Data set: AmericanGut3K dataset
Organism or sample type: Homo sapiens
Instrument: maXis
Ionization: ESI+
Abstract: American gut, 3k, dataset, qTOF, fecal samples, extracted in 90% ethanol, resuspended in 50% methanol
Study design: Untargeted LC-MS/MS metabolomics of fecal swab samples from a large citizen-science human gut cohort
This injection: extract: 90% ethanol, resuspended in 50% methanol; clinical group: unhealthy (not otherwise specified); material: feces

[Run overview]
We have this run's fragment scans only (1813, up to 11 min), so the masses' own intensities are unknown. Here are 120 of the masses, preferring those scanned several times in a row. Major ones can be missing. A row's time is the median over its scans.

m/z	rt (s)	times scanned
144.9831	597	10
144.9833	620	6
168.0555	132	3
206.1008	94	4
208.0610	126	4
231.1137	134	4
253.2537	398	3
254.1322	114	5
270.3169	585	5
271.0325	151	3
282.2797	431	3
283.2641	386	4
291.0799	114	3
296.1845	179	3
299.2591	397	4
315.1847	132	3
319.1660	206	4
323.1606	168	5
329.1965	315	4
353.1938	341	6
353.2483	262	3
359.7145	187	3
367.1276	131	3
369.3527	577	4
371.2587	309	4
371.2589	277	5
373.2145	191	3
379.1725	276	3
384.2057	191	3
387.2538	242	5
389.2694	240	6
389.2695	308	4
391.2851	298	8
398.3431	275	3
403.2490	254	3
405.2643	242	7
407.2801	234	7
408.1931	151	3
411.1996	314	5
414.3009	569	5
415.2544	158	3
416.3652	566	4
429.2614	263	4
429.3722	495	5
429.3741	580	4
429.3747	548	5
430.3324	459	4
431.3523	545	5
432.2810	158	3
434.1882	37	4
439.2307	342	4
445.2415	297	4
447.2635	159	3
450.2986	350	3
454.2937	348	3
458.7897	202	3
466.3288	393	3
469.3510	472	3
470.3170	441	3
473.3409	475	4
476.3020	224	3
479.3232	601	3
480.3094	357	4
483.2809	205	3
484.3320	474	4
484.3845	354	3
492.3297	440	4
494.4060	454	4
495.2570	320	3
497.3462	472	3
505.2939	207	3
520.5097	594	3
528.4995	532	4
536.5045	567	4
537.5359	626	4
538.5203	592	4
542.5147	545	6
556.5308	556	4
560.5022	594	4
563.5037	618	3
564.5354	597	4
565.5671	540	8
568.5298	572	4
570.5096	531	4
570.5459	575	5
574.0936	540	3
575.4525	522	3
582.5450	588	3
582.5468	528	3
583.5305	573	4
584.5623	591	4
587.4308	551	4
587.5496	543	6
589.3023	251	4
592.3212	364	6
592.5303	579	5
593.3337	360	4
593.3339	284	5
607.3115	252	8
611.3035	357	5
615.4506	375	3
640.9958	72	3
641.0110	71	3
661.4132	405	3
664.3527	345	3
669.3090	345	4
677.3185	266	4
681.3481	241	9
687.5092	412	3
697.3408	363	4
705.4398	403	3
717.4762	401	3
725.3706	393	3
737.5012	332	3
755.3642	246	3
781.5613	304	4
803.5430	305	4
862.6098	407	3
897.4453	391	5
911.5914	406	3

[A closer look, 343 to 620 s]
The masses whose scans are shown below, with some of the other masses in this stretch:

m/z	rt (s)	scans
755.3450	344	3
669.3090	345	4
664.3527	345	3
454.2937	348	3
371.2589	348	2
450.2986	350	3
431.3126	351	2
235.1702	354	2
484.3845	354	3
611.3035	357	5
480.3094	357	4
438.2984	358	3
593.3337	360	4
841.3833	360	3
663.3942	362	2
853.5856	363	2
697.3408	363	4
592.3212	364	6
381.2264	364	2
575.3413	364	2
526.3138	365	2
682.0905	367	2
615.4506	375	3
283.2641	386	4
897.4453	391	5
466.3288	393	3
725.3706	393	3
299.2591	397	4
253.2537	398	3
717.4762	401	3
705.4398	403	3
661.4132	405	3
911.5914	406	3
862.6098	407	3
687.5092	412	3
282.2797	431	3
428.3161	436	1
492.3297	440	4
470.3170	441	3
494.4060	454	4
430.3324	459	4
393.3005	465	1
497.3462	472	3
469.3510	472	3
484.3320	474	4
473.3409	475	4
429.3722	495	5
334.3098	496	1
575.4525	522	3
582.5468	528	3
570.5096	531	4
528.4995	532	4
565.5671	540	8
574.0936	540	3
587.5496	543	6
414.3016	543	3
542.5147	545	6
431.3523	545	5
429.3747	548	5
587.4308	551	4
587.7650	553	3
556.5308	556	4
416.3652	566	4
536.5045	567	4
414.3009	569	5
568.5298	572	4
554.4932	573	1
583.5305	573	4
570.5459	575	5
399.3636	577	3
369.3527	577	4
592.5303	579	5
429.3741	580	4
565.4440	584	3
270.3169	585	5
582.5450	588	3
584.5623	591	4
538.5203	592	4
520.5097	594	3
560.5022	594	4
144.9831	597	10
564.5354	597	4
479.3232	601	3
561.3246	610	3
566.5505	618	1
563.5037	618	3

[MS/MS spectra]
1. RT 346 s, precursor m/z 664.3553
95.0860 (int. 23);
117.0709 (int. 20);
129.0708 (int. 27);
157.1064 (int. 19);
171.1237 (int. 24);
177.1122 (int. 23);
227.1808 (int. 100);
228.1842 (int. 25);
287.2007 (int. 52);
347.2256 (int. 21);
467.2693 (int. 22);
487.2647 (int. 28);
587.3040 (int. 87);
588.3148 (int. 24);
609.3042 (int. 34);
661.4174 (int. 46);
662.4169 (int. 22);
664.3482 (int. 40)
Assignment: Best ion formula, uncertain: C31H54NO14+. This ion alone may not settle the call. (p = 0.78).
Annotated peaks: m/z 95.0860 C7H11+; m/z 117.0709 C9H9+; m/z 129.0708 C10H9+; m/z 177.1122 C8H17O4+; m/z 227.1808 C17H23+; m/z 287.2007 C19H27O2+; m/z 347.2256 C24H29NO+•; m/z 467.2693 C28H37NO5+•; m/z 588.3148 C29H48O12+•; m/z 609.3042 C27H47NO14+•; m/z 664.3482 precursor

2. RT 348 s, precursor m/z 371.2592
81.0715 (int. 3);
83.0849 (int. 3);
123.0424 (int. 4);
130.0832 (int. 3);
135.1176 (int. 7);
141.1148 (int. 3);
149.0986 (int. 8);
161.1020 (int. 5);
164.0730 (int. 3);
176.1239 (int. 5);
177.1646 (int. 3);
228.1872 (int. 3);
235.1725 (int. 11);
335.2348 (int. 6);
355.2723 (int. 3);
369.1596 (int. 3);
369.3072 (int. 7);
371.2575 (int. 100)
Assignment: Best ion formula, uncertain: C24H35O3+.

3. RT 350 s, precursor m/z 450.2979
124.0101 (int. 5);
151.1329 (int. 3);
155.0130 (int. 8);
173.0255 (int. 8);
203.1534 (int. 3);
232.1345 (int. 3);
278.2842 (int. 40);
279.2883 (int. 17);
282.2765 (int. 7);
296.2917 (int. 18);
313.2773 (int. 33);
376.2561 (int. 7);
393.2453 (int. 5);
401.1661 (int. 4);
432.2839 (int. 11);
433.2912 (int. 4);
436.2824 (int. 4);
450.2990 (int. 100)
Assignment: Best ion formula, uncertain: C22H45NO6P+.

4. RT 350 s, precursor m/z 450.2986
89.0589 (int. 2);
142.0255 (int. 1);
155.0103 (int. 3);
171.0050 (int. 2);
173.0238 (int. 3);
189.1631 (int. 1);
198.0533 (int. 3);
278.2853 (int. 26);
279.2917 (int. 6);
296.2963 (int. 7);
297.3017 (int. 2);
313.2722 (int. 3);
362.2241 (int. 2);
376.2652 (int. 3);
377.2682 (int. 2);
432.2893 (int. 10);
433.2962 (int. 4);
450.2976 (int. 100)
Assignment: Likely the lipid LPE O-17:2 (C22H44NO6P, [M+H]+). (p = 0.87).
Annotated peaks: m/z 155.0103 C3H8O5P+; m/z 171.0050 C3H8O6P+; m/z 198.0533 C5H13NO5P+; m/z 278.2853 C19H36N+; m/z 296.2963 C19H38NO+; m/z 432.2893 C22H43NO5P+ (loss of H2O); m/z 450.2976 precursor

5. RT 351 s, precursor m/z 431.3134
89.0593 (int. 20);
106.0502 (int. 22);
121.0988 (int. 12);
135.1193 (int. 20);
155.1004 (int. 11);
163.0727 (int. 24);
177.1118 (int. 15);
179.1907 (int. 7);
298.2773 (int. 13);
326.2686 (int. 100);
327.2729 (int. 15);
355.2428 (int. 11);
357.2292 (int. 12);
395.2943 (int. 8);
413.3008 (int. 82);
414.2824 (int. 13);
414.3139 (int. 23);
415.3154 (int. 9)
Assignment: Best ion formula, uncertain: C22H43N2O6+. (p = 0.53).
Annotated peaks: m/z 106.0502 C3H8NO3+; m/z 163.0727 C5H11N2O4+; m/z 326.2686 C19H36NO3+; m/z 357.2292 C19H33O6+ (loss of C3H10N2); m/z 413.3008 C22H41N2O5+ (loss of H2O)

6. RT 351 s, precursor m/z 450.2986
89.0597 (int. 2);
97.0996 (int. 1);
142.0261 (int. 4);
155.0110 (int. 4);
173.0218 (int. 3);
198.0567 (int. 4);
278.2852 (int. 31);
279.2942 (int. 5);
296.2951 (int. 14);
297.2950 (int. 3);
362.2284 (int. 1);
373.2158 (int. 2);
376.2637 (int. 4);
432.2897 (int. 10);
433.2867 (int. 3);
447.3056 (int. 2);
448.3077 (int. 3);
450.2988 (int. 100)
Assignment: Likely the lipid LPE O-17:2 (C22H44NO6P, [M+H]+). (p = 0.86).
Annotated peaks: m/z 142.0261 C2H9NO4P+; m/z 155.0110 C3H8O5P+; m/z 173.0218 C3H10O6P+; m/z 278.2852 C19H36N+; m/z 296.2951 C19H38NO+; m/z 373.2158 C19H34O5P+; m/z 376.2637 C19H39NO4P+ (loss of C3H6O2); m/z 432.2897 C22H43NO5P+ (loss of H2O); m/z 450.2988 precursor

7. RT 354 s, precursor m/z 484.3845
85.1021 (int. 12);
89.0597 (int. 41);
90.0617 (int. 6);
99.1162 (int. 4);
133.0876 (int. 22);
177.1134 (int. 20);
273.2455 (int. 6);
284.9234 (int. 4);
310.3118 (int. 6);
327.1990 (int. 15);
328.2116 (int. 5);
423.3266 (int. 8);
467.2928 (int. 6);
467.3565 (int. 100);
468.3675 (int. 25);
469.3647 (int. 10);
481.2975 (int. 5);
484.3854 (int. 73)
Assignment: Best ion formula, uncertain: C24H54NO8+. This scan alone may not settle the call. (p = 0.70).
Structure candidates for C24H50O8 [M+NH4]+, most likely first: CCCCCCCCCCOCCOCCOCCOCCOCCOCCOCCO, p=0.24; none of these, p=0.76
Annotated peaks: m/z 85.1021 C6H13+; m/z 89.0597 C4H9O2+; m/z 99.1162 C7H15+; m/z 177.1134 C8H17O4+; m/z 467.3565 C24H51O8+ (loss of NH3); m/z 484.3854 precursor

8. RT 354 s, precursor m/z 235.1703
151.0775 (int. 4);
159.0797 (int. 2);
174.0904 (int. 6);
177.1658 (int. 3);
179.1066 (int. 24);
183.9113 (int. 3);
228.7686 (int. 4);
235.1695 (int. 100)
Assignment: Best ion formula, uncertain: C15H23O2+. (p = 0.83).
Annotated peaks: m/z 179.1066 C11H15O2+ (loss of C4H8); m/z 235.1695 precursor

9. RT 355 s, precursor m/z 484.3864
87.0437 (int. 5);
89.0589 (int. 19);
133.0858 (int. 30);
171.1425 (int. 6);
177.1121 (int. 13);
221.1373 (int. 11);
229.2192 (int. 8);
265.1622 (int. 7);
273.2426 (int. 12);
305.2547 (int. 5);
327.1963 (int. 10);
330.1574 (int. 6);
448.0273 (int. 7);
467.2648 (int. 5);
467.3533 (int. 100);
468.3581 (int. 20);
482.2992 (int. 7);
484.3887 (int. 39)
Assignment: Best ion formula, uncertain: C24H54NO8+. This scan alone may not settle the call.

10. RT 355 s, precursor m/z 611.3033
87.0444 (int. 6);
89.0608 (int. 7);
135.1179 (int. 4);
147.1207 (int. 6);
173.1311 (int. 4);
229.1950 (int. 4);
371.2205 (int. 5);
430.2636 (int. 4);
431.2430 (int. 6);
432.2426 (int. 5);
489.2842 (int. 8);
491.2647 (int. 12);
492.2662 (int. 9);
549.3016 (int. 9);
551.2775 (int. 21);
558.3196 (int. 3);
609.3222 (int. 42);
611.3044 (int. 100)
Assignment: Best ion formula, uncertain: C29H48NaO12+. This scan alone may not settle the call.

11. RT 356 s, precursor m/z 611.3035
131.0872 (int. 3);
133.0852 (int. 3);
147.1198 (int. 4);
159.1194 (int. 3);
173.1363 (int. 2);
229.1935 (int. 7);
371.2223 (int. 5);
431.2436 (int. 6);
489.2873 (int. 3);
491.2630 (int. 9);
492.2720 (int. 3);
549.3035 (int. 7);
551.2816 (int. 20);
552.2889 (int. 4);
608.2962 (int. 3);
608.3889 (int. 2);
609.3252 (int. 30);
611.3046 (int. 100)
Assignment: Best ion formula, uncertain: C29H48NaO12+. This scan alone may not settle the call. (p = 0.88).
Annotated peaks: m/z 371.2223 C21H32NaO4+; m/z 431.2436 C23H36NaO6+; m/z 489.2873 C28H41O7+; m/z 549.3035 C28H46NaO9+ (loss of CH2O3); m/z 551.2816 C27H44NaO10+ (loss of C2H4O2); m/z 611.3046 precursor

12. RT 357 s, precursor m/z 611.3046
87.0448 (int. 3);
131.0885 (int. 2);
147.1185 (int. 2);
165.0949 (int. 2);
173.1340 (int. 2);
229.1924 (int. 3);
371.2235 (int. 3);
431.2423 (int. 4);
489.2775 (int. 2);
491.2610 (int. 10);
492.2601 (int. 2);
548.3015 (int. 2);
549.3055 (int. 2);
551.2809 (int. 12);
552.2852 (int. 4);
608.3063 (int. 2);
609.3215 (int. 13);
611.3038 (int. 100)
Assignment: Best ion formula, uncertain: C29H48NaO12+. This scan alone may not settle the call.

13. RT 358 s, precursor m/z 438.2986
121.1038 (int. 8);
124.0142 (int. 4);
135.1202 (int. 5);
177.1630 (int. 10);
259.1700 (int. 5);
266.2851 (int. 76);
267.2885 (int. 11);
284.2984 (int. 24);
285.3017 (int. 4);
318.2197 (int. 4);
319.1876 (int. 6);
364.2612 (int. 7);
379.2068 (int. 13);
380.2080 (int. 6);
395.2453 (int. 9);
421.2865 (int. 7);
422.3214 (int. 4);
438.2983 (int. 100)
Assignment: A weak lead: LPE O-16:1, C21H44NO6P, [M+H]+. (p = 0.64).
Annotated peaks: m/z 266.2851 C18H36N+; m/z 318.2197 C16H33NO3P+; m/z 364.2612 C18H39NO4P+ (loss of C3H6O2); m/z 438.2983 precursor

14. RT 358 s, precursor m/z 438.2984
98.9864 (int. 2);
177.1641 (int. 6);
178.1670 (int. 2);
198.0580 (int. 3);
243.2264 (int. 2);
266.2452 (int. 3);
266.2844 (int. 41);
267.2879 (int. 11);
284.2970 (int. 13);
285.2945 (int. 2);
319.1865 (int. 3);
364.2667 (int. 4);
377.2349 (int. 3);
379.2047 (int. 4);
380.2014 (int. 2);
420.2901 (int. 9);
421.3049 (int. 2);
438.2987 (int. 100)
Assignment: A weak lead: LPE O-16:1, C21H44NO6P, [M+H]+. This scan alone may not settle the call. (p = 0.57).
Annotated peaks: m/z 177.1641 C13H21+; m/z 266.2844 C18H36N+; m/z 284.2970 C18H38NO+; m/z 420.2901 C21H43NO5P+ (loss of H2O); m/z 438.2987 precursor

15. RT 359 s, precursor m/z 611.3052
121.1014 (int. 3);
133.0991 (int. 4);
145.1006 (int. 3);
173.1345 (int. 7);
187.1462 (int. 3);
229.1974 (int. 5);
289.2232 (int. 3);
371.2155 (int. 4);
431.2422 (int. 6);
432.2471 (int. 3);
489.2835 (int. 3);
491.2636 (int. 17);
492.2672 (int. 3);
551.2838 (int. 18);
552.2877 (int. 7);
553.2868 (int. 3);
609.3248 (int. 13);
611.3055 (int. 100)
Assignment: Best ion formula, uncertain: C29H48NaO12+. This scan alone may not settle the call. (p = 0.83).
Annotated peaks: m/z 121.1014 C9H13+; m/z 431.2422 C23H36NaO6+; m/z 432.2471 C23H37NaO6+•; m/z 551.2838 C27H44NaO10+ (loss of C2H4O2); m/z 611.3055 precursor

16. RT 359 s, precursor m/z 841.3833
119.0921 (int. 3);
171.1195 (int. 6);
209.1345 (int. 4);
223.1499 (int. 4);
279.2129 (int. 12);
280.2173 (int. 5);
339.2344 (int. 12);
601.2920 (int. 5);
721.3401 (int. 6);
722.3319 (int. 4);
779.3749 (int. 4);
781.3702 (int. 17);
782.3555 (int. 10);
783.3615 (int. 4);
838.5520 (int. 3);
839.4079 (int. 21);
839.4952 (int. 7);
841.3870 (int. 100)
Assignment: Best ion formula, uncertain: C41H54N8NaO10+. This scan alone may not settle the call. (p = 0.77).
Annotated peaks: m/z 223.1499 C17H19+; m/z 279.2129 C21H27+; m/z 841.3870 precursor

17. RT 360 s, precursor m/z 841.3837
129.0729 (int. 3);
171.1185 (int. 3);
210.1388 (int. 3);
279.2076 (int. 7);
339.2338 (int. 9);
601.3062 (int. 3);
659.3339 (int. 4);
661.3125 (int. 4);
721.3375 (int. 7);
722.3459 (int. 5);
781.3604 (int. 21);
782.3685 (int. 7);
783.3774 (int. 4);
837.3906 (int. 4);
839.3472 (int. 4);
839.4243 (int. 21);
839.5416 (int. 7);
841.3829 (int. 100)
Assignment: Best ion formula, uncertain: C41H54N8NaO10+. This scan alone may not settle the call.

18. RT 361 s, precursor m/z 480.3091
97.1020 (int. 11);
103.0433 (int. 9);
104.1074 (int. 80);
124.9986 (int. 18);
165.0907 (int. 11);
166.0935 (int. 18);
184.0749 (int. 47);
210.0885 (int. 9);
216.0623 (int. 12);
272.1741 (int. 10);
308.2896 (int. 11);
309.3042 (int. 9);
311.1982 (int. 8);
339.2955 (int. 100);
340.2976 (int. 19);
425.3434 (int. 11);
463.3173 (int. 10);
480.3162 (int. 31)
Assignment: The ion is C23H47NO7P+.

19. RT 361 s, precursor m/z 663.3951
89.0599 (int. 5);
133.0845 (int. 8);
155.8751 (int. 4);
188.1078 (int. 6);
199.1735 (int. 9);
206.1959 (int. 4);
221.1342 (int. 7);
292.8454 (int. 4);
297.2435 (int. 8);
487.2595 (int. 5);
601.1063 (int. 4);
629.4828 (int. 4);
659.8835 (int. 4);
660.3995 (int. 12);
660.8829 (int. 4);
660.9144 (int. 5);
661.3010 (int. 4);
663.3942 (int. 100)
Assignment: Best ion formula, uncertain: C33H59O13+. This scan alone may not settle the call.

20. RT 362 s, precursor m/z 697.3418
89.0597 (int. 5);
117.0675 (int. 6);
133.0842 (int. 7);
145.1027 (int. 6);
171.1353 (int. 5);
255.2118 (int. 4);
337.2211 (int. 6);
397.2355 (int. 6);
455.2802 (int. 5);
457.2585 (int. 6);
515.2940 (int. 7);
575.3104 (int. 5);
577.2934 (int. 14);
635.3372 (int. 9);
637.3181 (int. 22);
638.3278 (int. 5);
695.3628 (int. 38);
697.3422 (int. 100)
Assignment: Best ion formula, uncertain: C33H54NaO14+. This scan alone may not settle the call.

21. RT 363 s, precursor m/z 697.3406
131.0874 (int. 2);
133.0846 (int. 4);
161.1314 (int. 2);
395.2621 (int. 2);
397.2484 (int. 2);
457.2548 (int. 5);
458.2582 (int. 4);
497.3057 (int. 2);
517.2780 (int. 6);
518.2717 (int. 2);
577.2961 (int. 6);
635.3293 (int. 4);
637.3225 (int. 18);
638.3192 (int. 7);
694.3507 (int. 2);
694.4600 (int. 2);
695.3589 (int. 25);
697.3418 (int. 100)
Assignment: Best ion formula, uncertain: C33H54NaO14+. This scan alone may not settle the call.

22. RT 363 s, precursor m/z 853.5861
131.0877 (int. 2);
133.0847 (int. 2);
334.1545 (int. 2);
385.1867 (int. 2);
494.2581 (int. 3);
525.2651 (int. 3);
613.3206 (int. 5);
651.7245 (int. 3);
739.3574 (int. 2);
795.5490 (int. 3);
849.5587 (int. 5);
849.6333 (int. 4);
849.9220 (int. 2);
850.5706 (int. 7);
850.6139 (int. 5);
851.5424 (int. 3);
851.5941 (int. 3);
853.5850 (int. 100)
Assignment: Best ion formula, uncertain: C42H86NaO15+. This ion alone may not settle the call.

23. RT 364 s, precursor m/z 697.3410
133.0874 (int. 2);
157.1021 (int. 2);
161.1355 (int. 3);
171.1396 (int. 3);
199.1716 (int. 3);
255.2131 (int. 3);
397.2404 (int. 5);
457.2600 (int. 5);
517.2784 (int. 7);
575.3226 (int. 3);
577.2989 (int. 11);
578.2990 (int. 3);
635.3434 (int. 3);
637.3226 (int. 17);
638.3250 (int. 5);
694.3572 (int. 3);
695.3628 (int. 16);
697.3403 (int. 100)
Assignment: Best ion formula, uncertain: C33H54NaO14+. This scan alone may not settle the call.

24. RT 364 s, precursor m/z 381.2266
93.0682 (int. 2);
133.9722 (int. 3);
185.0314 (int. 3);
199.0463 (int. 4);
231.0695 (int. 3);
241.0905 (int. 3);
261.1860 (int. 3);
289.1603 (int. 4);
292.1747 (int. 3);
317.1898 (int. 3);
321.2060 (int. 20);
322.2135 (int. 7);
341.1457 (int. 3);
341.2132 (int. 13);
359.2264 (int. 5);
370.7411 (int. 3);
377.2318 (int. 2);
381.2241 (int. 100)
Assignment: Best ion formula, uncertain: C19H34NaO6+. This scan alone may not settle the call.

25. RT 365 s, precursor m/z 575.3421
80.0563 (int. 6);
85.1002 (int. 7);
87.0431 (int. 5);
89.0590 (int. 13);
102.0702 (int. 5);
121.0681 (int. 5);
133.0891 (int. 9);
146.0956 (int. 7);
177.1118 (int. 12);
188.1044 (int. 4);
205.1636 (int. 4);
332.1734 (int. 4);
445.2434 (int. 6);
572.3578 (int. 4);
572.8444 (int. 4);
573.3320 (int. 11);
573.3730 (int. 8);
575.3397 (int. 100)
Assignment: By mass alone: 89.0590 C4H9O2+. Possible markers: 89.0590 (polyethylene glycol unit).

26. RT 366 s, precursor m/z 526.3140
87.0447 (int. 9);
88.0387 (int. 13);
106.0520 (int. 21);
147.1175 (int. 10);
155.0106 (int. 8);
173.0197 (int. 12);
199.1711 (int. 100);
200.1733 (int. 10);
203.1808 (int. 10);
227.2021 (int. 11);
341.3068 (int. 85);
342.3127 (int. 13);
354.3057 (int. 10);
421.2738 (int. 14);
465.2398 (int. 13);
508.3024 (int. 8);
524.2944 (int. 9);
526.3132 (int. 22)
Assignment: A weak lead: LPS 18:0, C24H48NO9P, [M+H]+. This scan alone may not settle the call. (p = 0.64).
Annotated peaks: m/z 87.0447 C4H7O2+; m/z 88.0387 C3H6NO2+; m/z 147.1175 C11H15+; m/z 155.0106 C3H8O5P+; m/z 199.1711 C12H23O2+; m/z 203.1808 C15H23+; m/z 227.2021 C14H27O2+; m/z 341.3068 C21H41O3+; m/z 421.2738 C21H42O6P+; m/z 508.3024 C24H47NO8P+ (loss of H2O); m/z 526.3132 precursor

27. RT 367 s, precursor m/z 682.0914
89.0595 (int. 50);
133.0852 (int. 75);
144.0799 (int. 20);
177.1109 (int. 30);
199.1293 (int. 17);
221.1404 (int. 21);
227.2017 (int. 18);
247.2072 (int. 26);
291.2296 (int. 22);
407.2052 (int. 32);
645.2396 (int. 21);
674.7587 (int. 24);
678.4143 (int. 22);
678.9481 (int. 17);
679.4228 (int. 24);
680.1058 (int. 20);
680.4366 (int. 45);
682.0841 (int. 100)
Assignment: By mass alone: 89.0595 C4H9O2+. Possible markers: 89.0595 (polyethylene glycol unit).

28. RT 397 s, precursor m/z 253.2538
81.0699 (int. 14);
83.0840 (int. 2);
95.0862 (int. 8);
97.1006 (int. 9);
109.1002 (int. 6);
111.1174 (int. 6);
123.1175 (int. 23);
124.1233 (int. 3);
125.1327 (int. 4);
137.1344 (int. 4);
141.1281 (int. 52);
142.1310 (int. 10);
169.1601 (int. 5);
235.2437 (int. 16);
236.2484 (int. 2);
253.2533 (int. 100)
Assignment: The ion is C17H33O+. (p = 1.00).
Annotated peaks: m/z 81.0699 C6H9+; m/z 95.0862 C7H11+; m/z 97.1006 C7H13+; m/z 111.1174 C8H15+; m/z 123.1175 C9H15+; m/z 125.1327 C9H17+; m/z 141.1281 C9H17O+; m/z 169.1601 C11H21O+ (loss of C6H12); m/z 235.2437 C17H31+ (loss of H2O); m/z 253.2533 precursor

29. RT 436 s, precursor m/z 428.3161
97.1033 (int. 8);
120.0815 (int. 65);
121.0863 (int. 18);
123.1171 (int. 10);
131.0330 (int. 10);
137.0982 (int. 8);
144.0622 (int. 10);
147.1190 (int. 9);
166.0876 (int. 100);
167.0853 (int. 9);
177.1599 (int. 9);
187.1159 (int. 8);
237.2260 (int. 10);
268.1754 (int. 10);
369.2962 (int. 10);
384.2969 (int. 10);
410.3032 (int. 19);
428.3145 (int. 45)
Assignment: Likely formula C27H41NO3 ([M+H]+, ion C27H42NO3+). (p = 0.98). Class: Carboxylic acids and derivatives.
Annotated peaks: m/z 120.0815 C8H10N+; m/z 123.1171 C9H15+; m/z 166.0876 C9H12NO2+; m/z 167.0853 C13H11+; m/z 428.3145 precursor

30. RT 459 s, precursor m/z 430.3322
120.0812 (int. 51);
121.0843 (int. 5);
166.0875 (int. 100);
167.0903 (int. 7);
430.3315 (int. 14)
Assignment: Likely formula C27H43NO3 ([M+H]+, ion C27H44NO3+). (p = 0.98). Class: Carboxylic acids and derivatives.
Annotated peaks: m/z 120.0812 C8H10N+; m/z 166.0875 C9H12NO2+; m/z 430.3315 precursor

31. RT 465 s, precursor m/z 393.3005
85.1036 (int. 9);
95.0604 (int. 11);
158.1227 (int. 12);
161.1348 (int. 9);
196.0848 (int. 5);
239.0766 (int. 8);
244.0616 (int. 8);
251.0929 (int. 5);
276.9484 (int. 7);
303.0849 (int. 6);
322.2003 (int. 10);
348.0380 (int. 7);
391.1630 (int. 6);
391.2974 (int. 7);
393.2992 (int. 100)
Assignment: Best ion formula, uncertain: C22H42NaO4+. This ion alone may not settle the call.

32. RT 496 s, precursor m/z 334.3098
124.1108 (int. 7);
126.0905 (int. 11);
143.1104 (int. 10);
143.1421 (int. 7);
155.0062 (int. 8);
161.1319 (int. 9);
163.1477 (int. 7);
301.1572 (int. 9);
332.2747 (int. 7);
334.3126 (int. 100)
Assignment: Best ion formula, uncertain: C22H40NO+. This scan alone may not settle the call.

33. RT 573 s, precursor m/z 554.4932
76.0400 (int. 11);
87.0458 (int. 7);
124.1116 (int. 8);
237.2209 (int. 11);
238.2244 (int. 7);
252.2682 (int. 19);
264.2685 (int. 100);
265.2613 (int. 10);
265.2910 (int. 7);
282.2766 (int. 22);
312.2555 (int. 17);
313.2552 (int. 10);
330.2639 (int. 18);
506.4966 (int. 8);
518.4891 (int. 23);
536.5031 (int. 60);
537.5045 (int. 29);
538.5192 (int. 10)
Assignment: By mass alone: 124.1116 C8H14N+, 76.0400 C2H6NO2+.

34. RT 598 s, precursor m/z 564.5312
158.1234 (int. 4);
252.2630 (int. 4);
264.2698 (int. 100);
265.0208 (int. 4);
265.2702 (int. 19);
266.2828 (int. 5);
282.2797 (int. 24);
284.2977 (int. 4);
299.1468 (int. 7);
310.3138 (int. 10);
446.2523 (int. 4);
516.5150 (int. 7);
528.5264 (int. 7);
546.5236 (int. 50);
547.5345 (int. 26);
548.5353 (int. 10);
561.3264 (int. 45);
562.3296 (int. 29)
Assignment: Likely formula C36H69NO3 ([M+H]+, ion C36H70NO3+). (p = 0.96).
Annotated peaks: m/z 264.2698 C18H34N+; m/z 282.2797 C18H36NO+; m/z 516.5150 C35H66NO+ (loss of CH4O2); m/z 546.5236 C36H68NO2+ (loss of H2O)

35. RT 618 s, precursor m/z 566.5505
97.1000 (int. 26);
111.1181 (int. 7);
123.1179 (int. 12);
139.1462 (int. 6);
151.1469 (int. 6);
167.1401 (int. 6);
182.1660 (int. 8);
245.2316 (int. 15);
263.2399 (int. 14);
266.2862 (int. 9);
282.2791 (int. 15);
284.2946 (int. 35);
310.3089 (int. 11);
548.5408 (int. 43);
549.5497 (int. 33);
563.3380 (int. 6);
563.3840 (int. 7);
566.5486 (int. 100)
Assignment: The ion is C36H72NO3+. (p = 0.99). Class: Sphingolipids.
Annotated peaks: m/z 111.1181 C8H15+; m/z 123.1179 C9H15+; m/z 266.2862 C18H36N+; m/z 282.2791 C18H36NO+; m/z 284.2946 C18H38NO+; m/z 548.5408 C36H70NO2+ (loss of H2O); m/z 566.5486 precursor

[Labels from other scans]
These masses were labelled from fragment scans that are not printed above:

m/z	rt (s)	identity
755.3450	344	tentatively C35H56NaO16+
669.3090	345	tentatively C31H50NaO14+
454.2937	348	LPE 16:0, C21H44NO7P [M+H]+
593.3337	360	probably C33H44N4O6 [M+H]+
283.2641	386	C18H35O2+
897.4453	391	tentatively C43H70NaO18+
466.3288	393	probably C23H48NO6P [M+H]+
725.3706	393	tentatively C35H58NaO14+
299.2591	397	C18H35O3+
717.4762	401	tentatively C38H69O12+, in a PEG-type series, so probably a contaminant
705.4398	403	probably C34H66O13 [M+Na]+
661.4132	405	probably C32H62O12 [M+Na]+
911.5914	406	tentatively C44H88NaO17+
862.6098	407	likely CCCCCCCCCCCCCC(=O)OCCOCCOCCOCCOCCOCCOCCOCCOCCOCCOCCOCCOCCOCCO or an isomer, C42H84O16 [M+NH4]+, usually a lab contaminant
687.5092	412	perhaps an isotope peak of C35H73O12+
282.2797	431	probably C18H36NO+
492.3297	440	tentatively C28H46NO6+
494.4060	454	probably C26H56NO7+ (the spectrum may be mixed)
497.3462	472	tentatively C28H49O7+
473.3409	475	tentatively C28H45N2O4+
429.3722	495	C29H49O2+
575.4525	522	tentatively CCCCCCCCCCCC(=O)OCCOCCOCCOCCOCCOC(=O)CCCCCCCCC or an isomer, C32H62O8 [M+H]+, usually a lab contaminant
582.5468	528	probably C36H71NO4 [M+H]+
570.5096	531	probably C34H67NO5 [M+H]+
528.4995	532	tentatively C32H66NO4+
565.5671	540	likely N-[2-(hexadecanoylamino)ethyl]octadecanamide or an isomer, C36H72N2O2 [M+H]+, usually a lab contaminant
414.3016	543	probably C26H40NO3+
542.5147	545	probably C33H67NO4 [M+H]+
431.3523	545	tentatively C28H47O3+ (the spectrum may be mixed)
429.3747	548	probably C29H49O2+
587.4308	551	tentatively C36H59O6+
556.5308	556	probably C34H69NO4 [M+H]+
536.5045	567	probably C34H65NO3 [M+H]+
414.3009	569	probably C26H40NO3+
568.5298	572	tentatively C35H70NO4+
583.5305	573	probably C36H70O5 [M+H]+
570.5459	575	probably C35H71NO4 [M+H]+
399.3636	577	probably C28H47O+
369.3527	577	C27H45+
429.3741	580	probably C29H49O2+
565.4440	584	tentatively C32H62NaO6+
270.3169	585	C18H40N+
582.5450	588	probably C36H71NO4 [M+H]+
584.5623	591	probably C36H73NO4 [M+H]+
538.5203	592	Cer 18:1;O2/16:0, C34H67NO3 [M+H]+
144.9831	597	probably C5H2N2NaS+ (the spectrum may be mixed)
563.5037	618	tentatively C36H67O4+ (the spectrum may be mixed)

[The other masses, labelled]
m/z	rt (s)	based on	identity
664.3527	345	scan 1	tentatively C31H54NO14+
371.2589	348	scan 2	tentatively C24H35O3+
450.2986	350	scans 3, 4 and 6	likely LPE O-17:2, C22H44NO6P [M+H]+
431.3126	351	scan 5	tentatively C22H43N2O6+
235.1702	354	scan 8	tentatively C15H23O2+
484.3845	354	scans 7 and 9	tentatively C24H54NO8+
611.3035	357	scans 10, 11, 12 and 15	tentatively C29H48NaO12+
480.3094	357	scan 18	probably C23H47NO7P+
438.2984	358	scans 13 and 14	tentatively LPE O-16:1, C21H44NO6P [M+H]+
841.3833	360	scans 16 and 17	tentatively C41H54N8NaO10+
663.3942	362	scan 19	tentatively C33H59O13+
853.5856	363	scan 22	tentatively C42H86NaO15+
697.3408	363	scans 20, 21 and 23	tentatively C33H54NaO14+
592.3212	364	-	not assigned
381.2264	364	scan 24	tentatively C19H34NaO6+
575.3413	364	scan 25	not assigned
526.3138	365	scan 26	tentatively LPS 18:0, C24H48NO9P [M+H]+
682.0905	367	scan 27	not assigned
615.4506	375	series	likely a PEG-type polymer or detergent, in a series with steps of C2H4O
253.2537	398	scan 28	C17H33O+
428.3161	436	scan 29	probably C27H41NO3 [M+H]+
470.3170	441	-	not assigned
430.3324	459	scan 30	probably C27H43NO3 [M+H]+
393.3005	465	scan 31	tentatively C22H42NaO4+
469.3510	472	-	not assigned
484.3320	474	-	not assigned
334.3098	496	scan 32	tentatively C22H40NO+
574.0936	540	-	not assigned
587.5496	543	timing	probably [M+Na]+ of the molecule that gives 565.5671 (likely N-[2-(hexadecanoylamino)ethyl]octadecanamide or an isomer), usually a lab contaminant
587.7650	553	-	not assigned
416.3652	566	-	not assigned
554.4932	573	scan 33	not assigned
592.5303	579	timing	probably [M+Na]+ of the molecule that gives 570.5459 (C35H71NO4)
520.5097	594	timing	probably [M+H-H2O]+ of the molecule that gives 538.5203 (Cer 18:1;O2/16:0)
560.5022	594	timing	probably [M+Na]+ of the molecule that gives 538.5203 (Cer 18:1;O2/16:0)
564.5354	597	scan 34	probably C36H69NO3 [M+H]+
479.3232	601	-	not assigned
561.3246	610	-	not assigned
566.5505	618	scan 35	C36H72NO3+

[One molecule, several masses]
- At 540 s, 2 masses probably come from one molecule, likely N-[2-(hexadecanoylamino)ethyl]octadecanamide or an isomer (C36H72N2O2), usually a lab contaminant: 565.5671 [M+H]+ and 587.5496 [M+Na]+.
- At 575 s, 2 masses probably come from one molecule, C35H71NO4: 570.5459 [M+H]+ and 592.5303 [M+Na]+.
- At 592 s, 3 masses probably come from one molecule, Cer 18:1;O2/16:0 (C34H67NO3): 538.5203 [M+H]+, 560.5022 [M+Na]+ and 520.5097 [M+H-H2O]+.